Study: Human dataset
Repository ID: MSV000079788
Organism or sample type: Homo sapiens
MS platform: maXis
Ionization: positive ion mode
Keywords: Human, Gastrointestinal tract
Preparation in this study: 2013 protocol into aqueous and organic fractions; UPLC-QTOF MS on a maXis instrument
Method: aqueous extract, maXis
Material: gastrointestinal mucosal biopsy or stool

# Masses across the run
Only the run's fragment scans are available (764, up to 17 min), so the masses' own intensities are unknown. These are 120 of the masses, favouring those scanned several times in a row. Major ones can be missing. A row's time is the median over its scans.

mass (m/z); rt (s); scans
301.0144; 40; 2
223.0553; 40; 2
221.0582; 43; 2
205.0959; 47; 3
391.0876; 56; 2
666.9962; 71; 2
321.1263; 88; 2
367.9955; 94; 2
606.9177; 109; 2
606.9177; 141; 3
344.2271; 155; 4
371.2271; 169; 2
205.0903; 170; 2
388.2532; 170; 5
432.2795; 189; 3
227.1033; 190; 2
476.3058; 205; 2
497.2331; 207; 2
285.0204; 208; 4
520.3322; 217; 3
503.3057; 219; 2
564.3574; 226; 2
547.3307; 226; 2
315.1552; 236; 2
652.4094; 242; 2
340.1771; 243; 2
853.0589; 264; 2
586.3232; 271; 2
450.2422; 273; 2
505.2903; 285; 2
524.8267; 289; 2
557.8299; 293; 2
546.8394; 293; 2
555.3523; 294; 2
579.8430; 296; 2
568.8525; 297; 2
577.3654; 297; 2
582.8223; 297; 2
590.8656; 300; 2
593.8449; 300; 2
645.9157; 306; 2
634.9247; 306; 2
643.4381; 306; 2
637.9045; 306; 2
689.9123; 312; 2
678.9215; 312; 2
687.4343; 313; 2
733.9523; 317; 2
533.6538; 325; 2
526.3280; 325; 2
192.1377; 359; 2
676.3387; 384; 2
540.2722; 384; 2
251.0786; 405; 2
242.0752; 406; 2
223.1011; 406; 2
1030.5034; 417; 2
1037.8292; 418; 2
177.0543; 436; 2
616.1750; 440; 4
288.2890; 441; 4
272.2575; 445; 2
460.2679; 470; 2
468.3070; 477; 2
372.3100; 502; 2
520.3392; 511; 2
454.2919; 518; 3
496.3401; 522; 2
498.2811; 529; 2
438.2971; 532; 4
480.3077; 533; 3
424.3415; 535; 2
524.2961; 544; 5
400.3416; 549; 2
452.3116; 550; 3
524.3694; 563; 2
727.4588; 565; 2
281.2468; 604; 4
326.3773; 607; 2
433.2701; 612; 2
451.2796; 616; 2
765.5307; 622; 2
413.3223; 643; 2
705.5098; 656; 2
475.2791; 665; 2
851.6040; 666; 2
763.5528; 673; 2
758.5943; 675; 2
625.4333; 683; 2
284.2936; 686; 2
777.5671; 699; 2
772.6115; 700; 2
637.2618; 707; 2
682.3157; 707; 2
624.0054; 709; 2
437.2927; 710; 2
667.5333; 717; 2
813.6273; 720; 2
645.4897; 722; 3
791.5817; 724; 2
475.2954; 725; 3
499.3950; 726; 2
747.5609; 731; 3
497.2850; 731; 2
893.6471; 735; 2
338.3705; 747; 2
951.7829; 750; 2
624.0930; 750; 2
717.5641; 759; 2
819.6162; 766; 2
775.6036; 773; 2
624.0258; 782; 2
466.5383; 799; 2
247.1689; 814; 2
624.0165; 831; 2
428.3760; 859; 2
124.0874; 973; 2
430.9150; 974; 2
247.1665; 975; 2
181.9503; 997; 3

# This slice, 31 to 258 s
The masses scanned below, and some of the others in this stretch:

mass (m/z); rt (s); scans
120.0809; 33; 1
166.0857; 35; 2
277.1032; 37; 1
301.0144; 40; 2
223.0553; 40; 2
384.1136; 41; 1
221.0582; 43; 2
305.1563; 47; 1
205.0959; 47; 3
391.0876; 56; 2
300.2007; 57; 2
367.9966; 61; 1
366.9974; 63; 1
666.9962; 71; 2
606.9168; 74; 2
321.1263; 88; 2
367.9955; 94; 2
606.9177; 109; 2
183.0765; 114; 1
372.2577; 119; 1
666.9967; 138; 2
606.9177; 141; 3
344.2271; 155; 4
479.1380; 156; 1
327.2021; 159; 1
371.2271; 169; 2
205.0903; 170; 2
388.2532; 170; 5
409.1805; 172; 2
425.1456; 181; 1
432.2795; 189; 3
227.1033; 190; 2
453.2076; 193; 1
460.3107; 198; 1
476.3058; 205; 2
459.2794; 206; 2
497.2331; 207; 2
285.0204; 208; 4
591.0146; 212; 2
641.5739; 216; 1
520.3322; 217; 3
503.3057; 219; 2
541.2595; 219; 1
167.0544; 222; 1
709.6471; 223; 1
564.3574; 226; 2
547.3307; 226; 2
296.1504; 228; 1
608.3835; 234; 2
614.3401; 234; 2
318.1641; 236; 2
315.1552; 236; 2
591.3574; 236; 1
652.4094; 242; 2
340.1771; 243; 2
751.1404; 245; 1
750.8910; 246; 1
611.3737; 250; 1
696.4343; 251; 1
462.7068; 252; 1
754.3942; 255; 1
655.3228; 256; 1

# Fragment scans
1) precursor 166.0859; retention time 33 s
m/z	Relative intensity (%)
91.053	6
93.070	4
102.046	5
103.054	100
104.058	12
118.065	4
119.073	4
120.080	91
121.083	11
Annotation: [M+H]+ of C9H11NO2; best candidate, uncertain: Phenylalanine, NC(Cc1ccccc1)C(=O)O.
Possible structures for C9H11NO2 [M+H]+ (probability):
Phenylalanine, NC(Cc1ccccc1)C(=O)O, p=0.67
something else, p=0.33
Peak assignments:
91.053 C7H7+ (C2H5NO2 lost)
103.054 C8H7+ (CH5NO2 lost)
120.080 C8H10N+ (CH2O2 lost)

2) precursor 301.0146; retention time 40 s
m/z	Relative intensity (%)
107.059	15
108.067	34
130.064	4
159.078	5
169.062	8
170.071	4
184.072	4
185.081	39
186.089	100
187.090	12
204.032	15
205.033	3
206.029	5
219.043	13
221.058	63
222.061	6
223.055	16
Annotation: Precursor loses SO3 to 221.058. Candidate ion formulas, none certain: C10H10ClN4O3S+, score 0.21. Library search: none.

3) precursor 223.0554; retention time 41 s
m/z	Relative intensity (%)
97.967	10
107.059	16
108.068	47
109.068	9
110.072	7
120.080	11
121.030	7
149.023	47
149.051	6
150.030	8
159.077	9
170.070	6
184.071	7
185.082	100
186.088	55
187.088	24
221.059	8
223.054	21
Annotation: Best ion formula, uncertain: C10H10ClN4+. What was isolated is the M+2 isotope of that ion.

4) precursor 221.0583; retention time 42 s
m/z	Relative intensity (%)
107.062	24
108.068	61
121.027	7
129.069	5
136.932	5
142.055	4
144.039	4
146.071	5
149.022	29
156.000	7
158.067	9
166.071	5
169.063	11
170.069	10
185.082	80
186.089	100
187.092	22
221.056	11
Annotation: C10H10ClN4+; most likely C10H9ClN4 as [M+H]+. No structure assigned.
Possible structures for C10H9ClN4 [M+H]+ (probability):
4-N-(6-chloropyridazin-3-yl)benzene-1,4-diamine, Nc1ccc(Nc2ccc(Cl)nn2)cc1, p=0.22
something else, p=0.78
Peak assignments:
146.071 C8H8N3+ (C2H2ClN lost)
170.069 C10H8N3+ (H2ClN lost)
185.082 C10H9N4+ (HCl lost)
221.056 precursor

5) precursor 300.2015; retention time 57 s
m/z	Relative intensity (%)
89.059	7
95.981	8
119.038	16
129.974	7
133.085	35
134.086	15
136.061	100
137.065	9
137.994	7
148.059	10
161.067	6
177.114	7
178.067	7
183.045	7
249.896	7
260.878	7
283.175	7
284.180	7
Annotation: Best ion formula, uncertain: C12H30NO7+. This spectrum alone may not be enough to confirm it.
Peak assignments:
89.059 C4H9O2+
133.085 C6H13O3+
283.175 C12H27O7+ (NH3 lost)

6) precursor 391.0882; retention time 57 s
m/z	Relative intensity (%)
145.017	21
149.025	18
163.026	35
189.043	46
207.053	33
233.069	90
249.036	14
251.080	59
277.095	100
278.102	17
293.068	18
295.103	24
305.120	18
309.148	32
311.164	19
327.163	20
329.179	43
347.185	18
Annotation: Candidate ion formulas, none certain: C14H20N2O9P+, score 0.18; C17H19N4O3S2+, score 0.11. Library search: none.

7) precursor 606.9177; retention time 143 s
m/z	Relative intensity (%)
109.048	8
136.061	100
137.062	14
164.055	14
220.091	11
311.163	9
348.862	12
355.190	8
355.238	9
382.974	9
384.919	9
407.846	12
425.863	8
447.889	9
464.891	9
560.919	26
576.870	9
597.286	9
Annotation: Low-mass fragments fit 109.048 C3H9O4+. No confident formula. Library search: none.

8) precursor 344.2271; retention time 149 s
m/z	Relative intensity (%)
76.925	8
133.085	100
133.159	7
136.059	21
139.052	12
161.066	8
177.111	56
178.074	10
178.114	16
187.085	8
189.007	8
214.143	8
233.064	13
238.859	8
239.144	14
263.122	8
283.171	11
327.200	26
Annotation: Best ion formula, uncertain: C14H34NO8+.
Peak assignments:
133.085 C6H13O3+
177.111 C8H17O4+
214.143 C11H20NO3+
327.200 C14H31O8+ (NH3 lost)

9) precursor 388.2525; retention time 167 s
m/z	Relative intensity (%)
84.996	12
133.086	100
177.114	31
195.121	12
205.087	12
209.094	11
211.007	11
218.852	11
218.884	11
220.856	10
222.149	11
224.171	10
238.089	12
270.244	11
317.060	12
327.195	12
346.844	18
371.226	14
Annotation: Best ion formula, uncertain: C16H38NO9+.
Peak assignments:
133.086 C6H13O3+
195.121 C8H19O5+ (C8H19NO4 lost)
205.087 C12H13O3+
371.226 C16H35O9+ (NH3 lost)

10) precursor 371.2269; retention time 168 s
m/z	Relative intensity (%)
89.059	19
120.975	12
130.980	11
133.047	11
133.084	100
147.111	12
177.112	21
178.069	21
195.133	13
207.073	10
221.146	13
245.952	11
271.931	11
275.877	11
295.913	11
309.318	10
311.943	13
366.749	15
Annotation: Best ion formula, uncertain: C16H35O9+. Much of the strong signal is not assigned to this ion.

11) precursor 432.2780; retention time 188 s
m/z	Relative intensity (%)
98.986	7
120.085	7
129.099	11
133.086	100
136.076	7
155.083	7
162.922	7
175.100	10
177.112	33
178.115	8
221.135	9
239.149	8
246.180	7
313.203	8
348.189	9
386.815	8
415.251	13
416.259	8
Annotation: [M+NH4]+ of C18H38O10, probably Nonaethylene glycol, OCCOCCOCCOCCOCCOCCOCCOCCOCCO. This scan alone may not settle the call.
Possible structures for C18H38O10 [M+NH4]+ (probability):
Nonaethylene glycol, OCCOCCOCCOCCOCCOCCOCCOCCOCCO, p=0.86
something else, p=0.14
Peak assignments:
133.086 C6H13O3+ (*CCOCCOCCO)
177.112 C8H17O4+ (*CCOCCOCCOCCO)
239.149 C10H23O6+ (*OCCOCCOCCOCCOCCO)
415.251 C18H39O10+ (NH3 lost)

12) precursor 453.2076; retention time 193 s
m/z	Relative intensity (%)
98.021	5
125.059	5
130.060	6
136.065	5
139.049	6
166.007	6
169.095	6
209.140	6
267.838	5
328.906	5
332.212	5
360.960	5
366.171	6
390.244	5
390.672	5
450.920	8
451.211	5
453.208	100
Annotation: Elutes with scan 11, and the two masses fit one molecule, C18H38O10, as [M+NH4]+ there and [M+K]+ here. That would make the ion C18H38KO10+.

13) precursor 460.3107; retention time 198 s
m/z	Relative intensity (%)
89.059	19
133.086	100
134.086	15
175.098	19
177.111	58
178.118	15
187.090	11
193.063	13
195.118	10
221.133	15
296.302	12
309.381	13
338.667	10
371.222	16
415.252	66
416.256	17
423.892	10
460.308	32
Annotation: Best ion formula, uncertain: C20H46NO10+. This spectrum alone may not be enough to confirm it.
Peak assignments:
89.059 C4H9O2+
133.086 C6H13O3+
177.111 C8H17O4+
195.118 C15H15+
221.133 C17H17+
415.252 C18H39O10+ (C2H7N lost)
460.308 precursor

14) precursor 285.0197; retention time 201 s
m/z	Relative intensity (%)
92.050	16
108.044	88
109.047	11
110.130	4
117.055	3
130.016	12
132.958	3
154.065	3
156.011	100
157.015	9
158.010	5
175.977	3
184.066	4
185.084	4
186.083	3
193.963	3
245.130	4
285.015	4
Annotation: C10H10ClN4O2S+; most likely C10H9ClN4O2S as [M+H]+. No structure assigned.
Peak assignments:
92.050 C6H6N+ (C4H4ClN3O2S lost)
108.044 C6H6NO+ (C4H4ClN3OS lost)
130.016 C4H5ClN3+ (C6H5NO2S lost)
156.011 C6H6NO2S+ (C4H4ClN3 lost)

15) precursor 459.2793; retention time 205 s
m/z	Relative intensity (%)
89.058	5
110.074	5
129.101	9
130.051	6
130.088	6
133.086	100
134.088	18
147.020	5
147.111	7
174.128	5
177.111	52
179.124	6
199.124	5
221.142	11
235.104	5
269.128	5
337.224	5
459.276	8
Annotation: [M+H]+ of C20H42O11, probably decaethylene glycol, OCCOCCOCCOCCOCCOCCOCCOCCOCCOCCO.
Possible structures for C20H42O11 [M+H]+ (probability):
decaethylene glycol, OCCOCCOCCOCCOCCOCCOCCOCCOCCOCCO, p=0.81
something else, p=0.19
Peak assignments:
133.086 C6H13O3+ (*CCOCCOCCO)
177.111 C8H17O4+ (*CCOCCOCCOCCO)
337.224 C16H33O7+ (C4H10O4 lost)
459.276 precursor

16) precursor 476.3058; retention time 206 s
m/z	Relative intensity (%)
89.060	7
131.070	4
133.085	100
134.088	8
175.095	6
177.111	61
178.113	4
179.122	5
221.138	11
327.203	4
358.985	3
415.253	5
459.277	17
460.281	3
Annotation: Appears at about the same time as scan 15, and the two masses fit one molecule, C20H42O11, as [M+H]+ there and [M+NH4]+ here. [M+NH4]+ of C20H42O11: decaethylene glycol, OCCOCCOCCOCCOCCOCCOCCOCCOCCOCCO, or an isomer much like it.
Possible structures for C20H42O11 [M+NH4]+ (probability):
decaethylene glycol, OCCOCCOCCOCCOCCOCCOCCOCCOCCOCCO, p=0.43
something else, p=0.57
Peak assignments:
89.060 C4H9O2+
131.070 C6H11O3+
133.085 C6H13O3+
175.095 C8H15O4+
177.111 C8H17O4+
221.138 C10H21O5+
415.253 C18H39O10+ (C2H7NO lost)
459.277 C20H43O11+ (NH3 lost)

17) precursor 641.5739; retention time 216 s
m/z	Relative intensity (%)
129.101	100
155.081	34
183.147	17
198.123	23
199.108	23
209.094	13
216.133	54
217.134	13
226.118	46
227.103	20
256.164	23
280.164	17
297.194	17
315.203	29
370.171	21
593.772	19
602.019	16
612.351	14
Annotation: No confident formula. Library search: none.

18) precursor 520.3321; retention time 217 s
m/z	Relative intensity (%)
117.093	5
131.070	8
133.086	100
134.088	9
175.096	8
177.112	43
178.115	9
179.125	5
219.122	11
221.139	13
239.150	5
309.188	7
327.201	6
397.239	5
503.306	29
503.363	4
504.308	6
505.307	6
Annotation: Tentatively undecaethylene glycol, OCCOCCOCCOCCOCCOCCOCCOCCOCCOCCOCCO or a related isomer (C22H46O12, [M+NH4]+). This scan alone may not settle the call.
Possible structures for C22H46O12 [M+NH4]+ (probability):
undecaethylene glycol, OCCOCCOCCOCCOCCOCCOCCOCCOCCOCCOCCO, p=0.30
something else, p=0.70
Peak assignments:
131.070 C6H11O3+
133.086 C6H13O3+
175.096 C8H15O4+
177.112 C8H17O4+
219.122 C10H19O5+
221.139 C10H21O5+
239.150 C10H23O6+
327.201 C14H31O8+ (C8H19NO4 lost)
503.306 C22H47O12+ (NH3 lost)

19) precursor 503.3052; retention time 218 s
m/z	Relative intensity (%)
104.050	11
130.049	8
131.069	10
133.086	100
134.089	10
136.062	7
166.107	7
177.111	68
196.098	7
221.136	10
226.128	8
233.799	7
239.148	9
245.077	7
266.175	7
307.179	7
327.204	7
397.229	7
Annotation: Appears at about the same time as scan 18, and the two masses fit one molecule, C22H46O12, as [M+NH4]+ there and [M+H]+ here. [M+H]+ of C22H46O12, probably undecaethylene glycol, OCCOCCOCCOCCOCCOCCOCCOCCOCCOCCOCCO.
Possible structures for C22H46O12 [M+H]+ (probability):
undecaethylene glycol, OCCOCCOCCOCCOCCOCCOCCOCCOCCOCCOCCO, p=0.85
something else, p=0.15
Peak assignments:
131.069 C6H11O3+
133.086 C6H13O3+ (*CCOCCOCCO)
177.111 C8H17O4+ (*CCOCCOCCOCCO)
239.148 C10H23O6+ (*OCCOCCOCCOCCOCCO)

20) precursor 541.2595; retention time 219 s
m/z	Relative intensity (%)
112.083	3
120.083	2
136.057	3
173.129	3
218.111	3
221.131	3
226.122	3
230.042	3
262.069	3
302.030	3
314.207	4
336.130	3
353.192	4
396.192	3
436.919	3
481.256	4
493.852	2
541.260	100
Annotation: Appears at about the same time as scan 19, and the two masses fit one molecule, C22H46O12, as [M+H]+ there and [M+K]+ here. The ion is then C22H46KO12+.

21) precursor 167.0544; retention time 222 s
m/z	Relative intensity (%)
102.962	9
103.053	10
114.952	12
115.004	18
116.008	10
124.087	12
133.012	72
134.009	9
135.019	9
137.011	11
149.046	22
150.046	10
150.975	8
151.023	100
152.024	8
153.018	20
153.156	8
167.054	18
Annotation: Best ion formula, uncertain: C5H11O6+. This scan alone may not settle the call.
Possible structures for C5H10O6 [M+H]+ (probability):
Xylonic acid, O=C(O)C(O)C(O)C(O)CO, p=0.25
Xylan,Birch, OC1OC(O)C(O)C(O)C1O, p=0.03
something else, p=0.72
Peak assignments:
133.012 C4H5O5+
151.023 C4H7O6+ (CH4 lost)
167.054 precursor

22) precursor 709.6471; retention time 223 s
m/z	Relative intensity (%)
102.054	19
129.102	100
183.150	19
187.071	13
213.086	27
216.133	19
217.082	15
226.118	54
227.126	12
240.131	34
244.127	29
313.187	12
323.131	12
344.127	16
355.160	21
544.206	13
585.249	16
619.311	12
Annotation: Low-mass fragments fit 102.054 C4H8NO2+. No confident formula. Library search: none.

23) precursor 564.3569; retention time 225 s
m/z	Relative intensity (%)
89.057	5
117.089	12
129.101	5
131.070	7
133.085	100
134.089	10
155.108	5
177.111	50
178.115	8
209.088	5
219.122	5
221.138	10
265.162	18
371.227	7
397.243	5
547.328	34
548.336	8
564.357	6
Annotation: [M+NH4]+ of C24H50O13, probably dodecaethylene glycol, OCCOCCOCCOCCOCCOCCOCCOCCOCCOCCOCCOCCO.
Possible structures for C24H50O13 [M+NH4]+ (probability):
dodecaethylene glycol, OCCOCCOCCOCCOCCOCCOCCOCCOCCOCCOCCOCCO, p=0.79
something else, p=0.21
Peak assignments:
117.089 C6H13O2+
131.070 C6H11O3+
133.085 C6H13O3+ (*CCOCCOCCO)
177.111 C8H17O4+ (*CCOCCOCCOCCO)
219.122 C10H19O5+
221.138 C10H21O5+ (*CCOCCOCCOCCOCCO)
265.162 C12H25O6+ (*CCOCCOCCOCCOCCOCCO)
371.227 C16H35O9+ (*OCCOCCOCCOCCOCCOCCOCCOCCO)
547.328 C24H51O13+ (NH3 lost)
564.357 precursor

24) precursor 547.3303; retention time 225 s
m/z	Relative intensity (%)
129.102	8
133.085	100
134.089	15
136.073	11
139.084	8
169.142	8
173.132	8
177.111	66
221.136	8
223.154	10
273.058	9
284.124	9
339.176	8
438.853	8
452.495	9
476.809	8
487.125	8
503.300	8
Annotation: Appears at about the same time as scan 23, and the two masses fit one molecule, C24H50O13, as [M+NH4]+ there and [M+H]+ here. [M+H]+ of C24H50O13, probably dodecaethylene glycol, OCCOCCOCCOCCOCCOCCOCCOCCOCCOCCOCCOCCO.
Possible structures for C24H50O13 [M+H]+ (probability):
dodecaethylene glycol, OCCOCCOCCOCCOCCOCCOCCOCCOCCOCCOCCOCCO, p=0.84
something else, p=0.16
Peak assignments:
133.085 C6H13O3+ (*CCOCCOCCO)
173.132 C13H17+
177.111 C8H17O4+ (*CCOCCOCCOCCO)
221.136 C10H21O5+ (*CCOCCOCCOCCOCCO)
223.154 C10H23O5+ (*CCOCCOCCOCCOCCO)
273.058 C11H13O8+

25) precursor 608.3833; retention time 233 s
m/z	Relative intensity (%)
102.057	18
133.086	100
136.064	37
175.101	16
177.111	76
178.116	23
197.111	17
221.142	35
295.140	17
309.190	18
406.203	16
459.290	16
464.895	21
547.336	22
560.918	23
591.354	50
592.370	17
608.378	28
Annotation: Best ion formula, uncertain: C26H58NO14+.

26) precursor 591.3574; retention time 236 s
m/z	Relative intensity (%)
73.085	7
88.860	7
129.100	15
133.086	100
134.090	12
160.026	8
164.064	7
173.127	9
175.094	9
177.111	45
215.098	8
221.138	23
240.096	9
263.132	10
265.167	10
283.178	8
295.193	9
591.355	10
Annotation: [M+H]+ of C26H54O14, probably HO-PEG13-OH, OCCOCCOCCOCCOCCOCCOCCOCCOCCOCCOCCOCCOCCO. Likely class: Organooxygen compounds.
Possible structures for C26H54O14 [M+H]+ (probability):
HO-PEG13-OH, OCCOCCOCCOCCOCCOCCOCCOCCOCCOCCOCCOCCOCCO, p=0.85
something else, p=0.15
Peak assignments:
133.086 C6H13O3+ (*CCOCCOCCO)
177.111 C8H17O4+ (*CCOCCOCCOCCO)
221.138 C10H21O5+ (*CCOCCOCCOCCOCCO)
591.355 precursor

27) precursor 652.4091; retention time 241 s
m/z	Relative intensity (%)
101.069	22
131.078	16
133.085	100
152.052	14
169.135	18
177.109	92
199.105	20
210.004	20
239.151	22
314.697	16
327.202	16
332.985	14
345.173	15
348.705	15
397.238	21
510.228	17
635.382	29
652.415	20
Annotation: The ion is C28H62NO15+. This scan alone may not settle the call.

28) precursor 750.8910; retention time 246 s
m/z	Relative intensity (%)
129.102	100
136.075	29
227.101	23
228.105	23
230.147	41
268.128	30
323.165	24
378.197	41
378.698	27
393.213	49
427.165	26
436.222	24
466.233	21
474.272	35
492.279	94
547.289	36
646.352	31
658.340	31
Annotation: No confident formula. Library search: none.

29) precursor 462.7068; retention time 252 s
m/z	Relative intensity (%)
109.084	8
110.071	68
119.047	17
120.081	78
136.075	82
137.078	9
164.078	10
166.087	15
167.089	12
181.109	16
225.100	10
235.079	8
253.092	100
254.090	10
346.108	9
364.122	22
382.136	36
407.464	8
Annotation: Low-mass fragments fit 120.081 C8H10N+. Often a marker: 120.081 (phenylalanine immonium); isomers are possible. No confident formula. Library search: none.

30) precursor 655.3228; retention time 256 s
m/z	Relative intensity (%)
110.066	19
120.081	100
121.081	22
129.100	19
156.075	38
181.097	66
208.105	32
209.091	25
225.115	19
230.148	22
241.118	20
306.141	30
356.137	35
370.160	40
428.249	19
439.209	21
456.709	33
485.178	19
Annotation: Low-mass fragments fit 120.081 C8H10N+. Often a marker: 120.081 (phenylalanine immonium); isomers are possible. No confident formula. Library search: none.

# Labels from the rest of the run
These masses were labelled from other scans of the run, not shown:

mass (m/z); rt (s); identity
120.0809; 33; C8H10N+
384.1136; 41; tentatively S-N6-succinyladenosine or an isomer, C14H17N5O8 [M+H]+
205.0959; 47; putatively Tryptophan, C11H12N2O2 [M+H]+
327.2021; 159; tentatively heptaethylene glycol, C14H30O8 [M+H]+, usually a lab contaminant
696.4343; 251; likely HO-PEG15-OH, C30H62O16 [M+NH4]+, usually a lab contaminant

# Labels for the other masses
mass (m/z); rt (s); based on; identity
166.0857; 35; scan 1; tentatively Phenylalanine, C9H11NO2 [M+H]+
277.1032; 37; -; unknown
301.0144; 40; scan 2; unknown
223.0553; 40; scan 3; perhaps an isotope peak of C10H10ClN4+
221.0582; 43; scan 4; probably C10H9ClN4 [M+H]+
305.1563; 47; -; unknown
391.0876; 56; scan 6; unknown
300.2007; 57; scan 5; tentatively C12H30NO7+
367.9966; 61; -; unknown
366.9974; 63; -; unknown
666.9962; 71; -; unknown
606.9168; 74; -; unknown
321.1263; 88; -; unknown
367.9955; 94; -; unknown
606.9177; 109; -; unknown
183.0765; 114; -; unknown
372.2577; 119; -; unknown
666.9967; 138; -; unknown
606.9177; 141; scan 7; unknown
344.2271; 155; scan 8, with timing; probably [M+NH4]+ of the molecule that gives 327.2021 (tentatively heptaethylene glycol), usually a lab contaminant
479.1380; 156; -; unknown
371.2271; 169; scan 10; tentatively C16H35O9+ (the spectrum may be mixed)
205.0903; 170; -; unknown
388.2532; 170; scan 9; tentatively C16H38NO9+, in a PEG-type series, so probably a contaminant
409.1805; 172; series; probably a PEG-type polymer or detergent, in a series with steps of C2H4O
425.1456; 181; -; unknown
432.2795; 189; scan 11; likely Nonaethylene glycol, C18H38O10 [M+NH4]+, usually a lab contaminant
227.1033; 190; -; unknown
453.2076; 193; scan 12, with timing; probably [M+K]+ of the molecule that gives 432.2795 (likely Nonaethylene glycol), usually a lab contaminant
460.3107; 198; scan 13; tentatively C20H46NO10+
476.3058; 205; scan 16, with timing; probably [M+NH4]+ of the molecule that gives 459.2794 (likely decaethylene glycol), usually a lab contaminant
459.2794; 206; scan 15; likely decaethylene glycol, C20H42O11 [M+H]+, usually a lab contaminant
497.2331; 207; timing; probably [M+K]+ of the molecule that gives 459.2794 (likely decaethylene glycol), usually a lab contaminant
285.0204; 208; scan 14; probably C10H9ClN4O2S [M+H]+
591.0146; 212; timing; probably [2M+Na]+ of the molecule that gives 285.0204 (C10H9ClN4O2S)
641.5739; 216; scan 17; unknown
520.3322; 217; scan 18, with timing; probably [M+NH4]+ of the molecule that gives 503.3057 (likely undecaethylene glycol), usually a lab contaminant
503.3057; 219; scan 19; likely undecaethylene glycol, C22H46O12 [M+H]+, usually a lab contaminant
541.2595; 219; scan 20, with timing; probably [M+K]+ of the molecule that gives 503.3057 (likely undecaethylene glycol), usually a lab contaminant
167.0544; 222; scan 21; tentatively C5H11O6+
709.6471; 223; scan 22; unknown
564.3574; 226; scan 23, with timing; probably [M+NH4]+ of the molecule that gives 547.3307 (likely dodecaethylene glycol), usually a lab contaminant
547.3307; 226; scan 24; likely dodecaethylene glycol, C24H50O13 [M+H]+, usually a lab contaminant
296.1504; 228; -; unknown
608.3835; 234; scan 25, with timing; probably [M+NH4]+ of the molecule that gives 591.3574 (likely HO-PEG13-OH), usually a lab contaminant
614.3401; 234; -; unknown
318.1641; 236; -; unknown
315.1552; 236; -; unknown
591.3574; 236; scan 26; likely HO-PEG13-OH, C26H54O14 [M+H]+, usually a lab contaminant
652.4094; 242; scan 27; probably C28H62NO15+, in a PEG-type series, so probably a contaminant
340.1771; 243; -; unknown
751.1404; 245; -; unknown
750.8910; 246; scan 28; unknown
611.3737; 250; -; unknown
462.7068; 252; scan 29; unknown
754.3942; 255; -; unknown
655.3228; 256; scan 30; unknown

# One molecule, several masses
- At 159 s, 2 masses probably come from one molecule, tentatively heptaethylene glycol (C14H30O8), usually a lab contaminant: 327.2021 [M+H]+ and 344.2271 [M+NH4]+.
- At 189 s, 2 masses probably come from one molecule, likely Nonaethylene glycol (C18H38O10), usually a lab contaminant: 432.2795 [M+NH4]+ and 453.2076 [M+K]+.
- At 206 s, 3 masses probably come from one molecule, likely decaethylene glycol (C20H42O11), usually a lab contaminant: 459.2794 [M+H]+, 476.3058 [M+NH4]+ and 497.2331 [M+K]+.
- At 208 s, 2 masses probably come from one molecule, C10H9ClN4O2S: 285.0204 [M+H]+ and 591.0146 [2M+Na]+.
- At 219 s, 3 masses probably come from one molecule, likely undecaethylene glycol (C22H46O12), usually a lab contaminant: 503.3057 [M+H]+, 520.3322 [M+NH4]+ and 541.2595 [M+K]+.
- At 226 s, 2 masses probably come from one molecule, likely dodecaethylene glycol (C24H50O13), usually a lab contaminant: 547.3307 [M+H]+ and 564.3574 [M+NH4]+.
- At 236 s, 2 masses probably come from one molecule, likely HO-PEG13-OH (C26H54O14), usually a lab contaminant: 591.3574 [M+H]+ and 608.3835 [M+NH4]+.